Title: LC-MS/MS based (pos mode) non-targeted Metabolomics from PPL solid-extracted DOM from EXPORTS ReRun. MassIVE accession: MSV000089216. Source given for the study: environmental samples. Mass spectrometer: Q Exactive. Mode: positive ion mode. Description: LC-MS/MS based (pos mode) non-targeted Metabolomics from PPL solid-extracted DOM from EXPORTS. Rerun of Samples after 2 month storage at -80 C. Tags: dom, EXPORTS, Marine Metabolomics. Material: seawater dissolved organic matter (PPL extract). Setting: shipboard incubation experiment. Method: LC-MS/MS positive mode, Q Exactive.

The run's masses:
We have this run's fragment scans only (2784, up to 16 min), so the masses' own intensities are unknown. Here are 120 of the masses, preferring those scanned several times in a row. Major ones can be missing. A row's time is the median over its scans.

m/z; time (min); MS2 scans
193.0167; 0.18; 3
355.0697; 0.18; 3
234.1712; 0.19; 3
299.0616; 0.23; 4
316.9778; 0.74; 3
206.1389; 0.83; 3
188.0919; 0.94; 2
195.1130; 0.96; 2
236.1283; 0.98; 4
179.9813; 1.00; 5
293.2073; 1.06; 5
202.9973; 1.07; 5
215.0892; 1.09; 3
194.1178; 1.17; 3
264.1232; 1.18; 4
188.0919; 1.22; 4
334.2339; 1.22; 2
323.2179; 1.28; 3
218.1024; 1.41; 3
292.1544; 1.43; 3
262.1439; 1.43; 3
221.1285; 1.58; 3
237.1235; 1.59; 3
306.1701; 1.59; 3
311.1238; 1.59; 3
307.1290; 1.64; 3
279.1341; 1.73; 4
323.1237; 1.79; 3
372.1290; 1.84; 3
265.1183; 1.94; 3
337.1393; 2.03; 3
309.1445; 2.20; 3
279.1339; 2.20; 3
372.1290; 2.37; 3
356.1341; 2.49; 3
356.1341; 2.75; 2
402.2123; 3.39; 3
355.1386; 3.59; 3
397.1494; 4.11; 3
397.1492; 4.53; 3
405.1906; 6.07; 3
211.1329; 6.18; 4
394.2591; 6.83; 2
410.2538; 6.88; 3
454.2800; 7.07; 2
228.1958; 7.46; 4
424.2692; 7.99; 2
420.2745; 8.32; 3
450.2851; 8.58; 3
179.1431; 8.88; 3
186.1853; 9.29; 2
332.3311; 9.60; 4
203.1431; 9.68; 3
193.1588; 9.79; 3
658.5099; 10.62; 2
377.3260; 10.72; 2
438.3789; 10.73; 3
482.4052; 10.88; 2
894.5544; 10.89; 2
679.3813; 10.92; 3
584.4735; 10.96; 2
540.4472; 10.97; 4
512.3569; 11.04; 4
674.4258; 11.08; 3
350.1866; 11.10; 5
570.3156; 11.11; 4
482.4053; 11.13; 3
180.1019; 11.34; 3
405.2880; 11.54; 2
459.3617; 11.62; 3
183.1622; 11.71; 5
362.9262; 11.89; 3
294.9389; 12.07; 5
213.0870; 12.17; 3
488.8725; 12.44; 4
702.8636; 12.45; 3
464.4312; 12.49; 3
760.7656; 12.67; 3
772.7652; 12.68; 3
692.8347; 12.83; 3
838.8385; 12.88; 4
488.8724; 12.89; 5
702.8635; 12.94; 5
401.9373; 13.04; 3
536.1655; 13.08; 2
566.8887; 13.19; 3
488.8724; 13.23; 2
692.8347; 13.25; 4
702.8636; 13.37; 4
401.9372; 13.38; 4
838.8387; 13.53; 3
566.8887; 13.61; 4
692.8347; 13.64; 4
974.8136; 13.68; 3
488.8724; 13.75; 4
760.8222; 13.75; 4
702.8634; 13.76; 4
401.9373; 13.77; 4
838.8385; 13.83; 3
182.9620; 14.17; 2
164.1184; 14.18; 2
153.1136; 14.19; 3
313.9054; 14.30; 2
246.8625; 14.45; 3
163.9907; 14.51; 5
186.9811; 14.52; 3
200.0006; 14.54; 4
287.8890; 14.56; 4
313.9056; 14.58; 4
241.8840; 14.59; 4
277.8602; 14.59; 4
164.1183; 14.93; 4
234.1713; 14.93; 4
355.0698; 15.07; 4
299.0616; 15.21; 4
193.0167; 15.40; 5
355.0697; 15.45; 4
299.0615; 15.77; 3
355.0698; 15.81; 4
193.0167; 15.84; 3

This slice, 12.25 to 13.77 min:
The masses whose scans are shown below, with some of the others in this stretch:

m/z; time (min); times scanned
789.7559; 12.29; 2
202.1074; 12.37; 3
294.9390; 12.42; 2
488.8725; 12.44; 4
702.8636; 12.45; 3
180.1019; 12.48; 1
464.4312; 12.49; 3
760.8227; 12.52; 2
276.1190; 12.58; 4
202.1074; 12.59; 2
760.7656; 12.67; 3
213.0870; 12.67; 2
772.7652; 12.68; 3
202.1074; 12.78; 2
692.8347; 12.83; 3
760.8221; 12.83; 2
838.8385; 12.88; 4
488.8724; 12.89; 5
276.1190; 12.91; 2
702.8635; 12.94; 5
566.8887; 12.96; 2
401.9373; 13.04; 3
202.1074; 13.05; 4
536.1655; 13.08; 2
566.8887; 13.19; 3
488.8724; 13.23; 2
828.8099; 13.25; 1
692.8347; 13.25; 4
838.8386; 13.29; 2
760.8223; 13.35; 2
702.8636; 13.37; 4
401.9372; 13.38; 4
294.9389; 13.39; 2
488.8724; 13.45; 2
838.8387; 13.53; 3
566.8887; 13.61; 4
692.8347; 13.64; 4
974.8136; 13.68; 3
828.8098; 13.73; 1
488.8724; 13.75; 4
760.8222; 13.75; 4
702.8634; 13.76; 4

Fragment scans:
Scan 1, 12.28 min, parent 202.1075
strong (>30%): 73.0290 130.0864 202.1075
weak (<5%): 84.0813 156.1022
Composition C9H16NO4+; not identified further. Class: Carboxylic acids and derivatives.
Peak assignments:
  73.0290 C3H5O2+
  130.0864 C6H12NO2+
  202.1075 C9H16NO4+ precursor

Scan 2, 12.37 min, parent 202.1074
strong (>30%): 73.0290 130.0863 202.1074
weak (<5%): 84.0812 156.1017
Composition C9H16NO4+; not identified further. Class: Carboxylic acids and derivatives.
Peak assignments:
  73.0290 C3H5O2+
  130.0863 C6H12NO2+
  202.1074 C9H16NO4+ precursor

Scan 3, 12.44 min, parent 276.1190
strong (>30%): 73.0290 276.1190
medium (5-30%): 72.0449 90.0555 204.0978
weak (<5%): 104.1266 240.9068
Composition C10H18N3O6+; not identified further.
Peak assignments:
  72.0449 C3H6NO+
  73.0290 C3H5O2+
  90.0555 C3H8NO2+
  204.0978 C7H14N3O4+
  276.1190 C10H18N3O6+ precursor

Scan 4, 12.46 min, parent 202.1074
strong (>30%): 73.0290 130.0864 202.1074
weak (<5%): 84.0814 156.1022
Composition C9H16NO4+; not identified further. Class: Carboxylic acids and derivatives.
Peak assignments:
  73.0290 C3H5O2+
  130.0864 C6H12NO2+
  202.1074 C9H16NO4+ precursor

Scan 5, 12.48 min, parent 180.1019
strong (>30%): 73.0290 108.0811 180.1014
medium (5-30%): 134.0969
Composition C10H14NO2+; not identified further.
Peak assignments:
  73.0290 C3H5O2+
  108.0811 C7H10N+
  134.0969 C9H12N+
  180.1014 C10H14NO2+ precursor
Structure candidates for C10H13NO2 [M+H]+, most likely first:
  3-hydroxy-N-(4-methylphenyl)propanamide, Cc1ccc(NC(=O)CCO)cc1 (0.07)
  5-(3-hydroxypropionyl)-2,3-dihydro-1H-pyrrolizine, O=C(CCO)c1ccc2n1CCC2 (0.03)
  not listed (0.90)

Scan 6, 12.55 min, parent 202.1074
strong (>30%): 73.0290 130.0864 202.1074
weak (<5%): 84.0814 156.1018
Composition C9H16NO4+; not identified further. Class: Carboxylic acids and derivatives.
Peak assignments:
  73.0290 C3H5O2+
  130.0864 C6H12NO2+
  202.1074 C9H16NO4+ precursor

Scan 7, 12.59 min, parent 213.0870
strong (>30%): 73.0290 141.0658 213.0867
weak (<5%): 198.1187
Likely formula C9H12N2O4 ([M+H]+, ion C9H13N2O4+).
Peak assignments:
  73.0290 C3H5O2+
  141.0658 C6H9N2O2+
  213.0867 C9H13N2O4+ precursor

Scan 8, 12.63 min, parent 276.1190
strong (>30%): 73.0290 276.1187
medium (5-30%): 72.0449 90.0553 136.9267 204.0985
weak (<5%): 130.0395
Composition C10H18N3O6+; not identified further.
Peak assignments:
  72.0449 C3H6NO+
  73.0290 C3H5O2+
  90.0553 C3H8NO2+
  130.0395 C7H4N3+
  204.0985 C7H14N3O4+
  276.1187 C10H18N3O6+ precursor

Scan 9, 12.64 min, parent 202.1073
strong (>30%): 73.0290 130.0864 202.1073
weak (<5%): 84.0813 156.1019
Composition C9H16NO4+; not identified further. Class: Carboxylic acids and derivatives.
Peak assignments:
  73.0290 C3H5O2+
  130.0864 C6H12NO2+
  202.1073 C9H16NO4+ precursor

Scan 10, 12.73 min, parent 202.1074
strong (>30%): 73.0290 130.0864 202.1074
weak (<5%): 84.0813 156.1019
Composition C9H16NO4+; not identified further. Class: Carboxylic acids and derivatives.
Peak assignments:
  73.0290 C3H5O2+
  130.0864 C6H12NO2+
  202.1074 C9H16NO4+ precursor

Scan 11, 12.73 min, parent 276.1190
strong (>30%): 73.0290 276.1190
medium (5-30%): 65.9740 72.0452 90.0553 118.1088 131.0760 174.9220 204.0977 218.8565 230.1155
Composition C10H18N3O6+; not identified further.
Peak assignments:
  72.0452 C3H6NO+
  73.0290 C3H5O2+
  90.0553 C3H8NO2+
  204.0977 C7H14N3O4+
  276.1190 C10H18N3O6+ precursor

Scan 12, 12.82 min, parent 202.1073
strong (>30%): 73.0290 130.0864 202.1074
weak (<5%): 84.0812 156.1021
Composition C9H16NO4+; not identified further. Class: Carboxylic acids and derivatives.
Peak assignments:
  73.0290 C3H5O2+
  130.0864 C6H12NO2+
  202.1074 C9H16NO4+ precursor

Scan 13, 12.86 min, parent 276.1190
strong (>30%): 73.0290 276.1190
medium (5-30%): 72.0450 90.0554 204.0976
Composition C10H18N3O6+; not identified further.
Peak assignments:
  72.0450 C3H6NO+
  73.0290 C3H5O2+
  90.0554 C3H8NO2+
  204.0976 C7H14N3O4+
  276.1190 C10H18N3O6+ precursor

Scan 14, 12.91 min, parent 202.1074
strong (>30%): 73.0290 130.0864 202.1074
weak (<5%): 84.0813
Composition C9H16NO4+; not identified further. Class: Carboxylic acids and derivatives.
Peak assignments:
  73.0290 C3H5O2+
  130.0864 C6H12NO2+
  202.1074 C9H16NO4+ precursor

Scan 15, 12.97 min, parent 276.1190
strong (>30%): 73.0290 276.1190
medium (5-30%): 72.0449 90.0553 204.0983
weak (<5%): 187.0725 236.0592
Composition C10H18N3O6+; not identified further.
Peak assignments:
  72.0449 C3H6NO+
  73.0290 C3H5O2+
  90.0553 C3H8NO2+
  187.0725 C7H11N2O4+
  204.0983 C7H14N3O4+
  276.1190 C10H18N3O6+ precursor

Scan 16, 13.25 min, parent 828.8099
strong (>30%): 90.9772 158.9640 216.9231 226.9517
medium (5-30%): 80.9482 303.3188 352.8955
Probably not a sample metabolite as such: salt cluster ion, C11H11O22ClNa13+.

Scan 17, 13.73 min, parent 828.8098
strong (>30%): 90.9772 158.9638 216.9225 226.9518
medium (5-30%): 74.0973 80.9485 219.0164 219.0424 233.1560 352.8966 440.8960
Probably not a sample metabolite as such: salt cluster ion, C11H11O22ClNa13+.

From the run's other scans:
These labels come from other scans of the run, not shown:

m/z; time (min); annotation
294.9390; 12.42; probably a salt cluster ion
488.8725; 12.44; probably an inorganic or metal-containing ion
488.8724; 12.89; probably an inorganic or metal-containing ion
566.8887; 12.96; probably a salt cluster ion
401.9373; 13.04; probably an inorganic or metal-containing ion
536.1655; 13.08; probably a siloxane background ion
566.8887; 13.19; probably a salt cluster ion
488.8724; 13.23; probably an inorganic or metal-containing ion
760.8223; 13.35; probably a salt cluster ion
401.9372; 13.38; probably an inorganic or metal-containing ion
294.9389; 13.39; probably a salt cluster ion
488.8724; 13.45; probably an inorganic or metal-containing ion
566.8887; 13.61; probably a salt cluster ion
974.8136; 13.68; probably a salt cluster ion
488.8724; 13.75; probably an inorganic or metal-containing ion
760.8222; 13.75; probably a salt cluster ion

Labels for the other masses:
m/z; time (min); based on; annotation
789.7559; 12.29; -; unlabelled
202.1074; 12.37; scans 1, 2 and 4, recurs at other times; C9H16NO4+ (perhaps background, or a peak's tail)
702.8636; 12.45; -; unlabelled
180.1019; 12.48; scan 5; C10H14NO2+
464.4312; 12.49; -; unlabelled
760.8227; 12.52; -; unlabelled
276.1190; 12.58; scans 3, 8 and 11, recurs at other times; C10H18N3O6+ (perhaps background, or a peak's tail)
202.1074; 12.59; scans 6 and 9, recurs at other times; C9H16NO4+ (perhaps background, or a peak's tail)
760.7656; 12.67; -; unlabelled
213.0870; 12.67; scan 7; probably C9H12N2O4 [M+H]+
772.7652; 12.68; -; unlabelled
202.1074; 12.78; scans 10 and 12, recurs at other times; C9H16NO4+ (perhaps background, or a peak's tail)
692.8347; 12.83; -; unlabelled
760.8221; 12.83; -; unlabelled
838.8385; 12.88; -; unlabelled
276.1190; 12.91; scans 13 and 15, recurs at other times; C10H18N3O6+ (perhaps background, or a peak's tail)
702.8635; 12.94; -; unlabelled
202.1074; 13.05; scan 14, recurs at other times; C9H16NO4+ (perhaps background, or a peak's tail)
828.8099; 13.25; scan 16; probably a salt cluster ion
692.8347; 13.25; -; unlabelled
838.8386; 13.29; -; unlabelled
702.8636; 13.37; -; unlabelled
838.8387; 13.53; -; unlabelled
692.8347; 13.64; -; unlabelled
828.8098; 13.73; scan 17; probably a salt cluster ion
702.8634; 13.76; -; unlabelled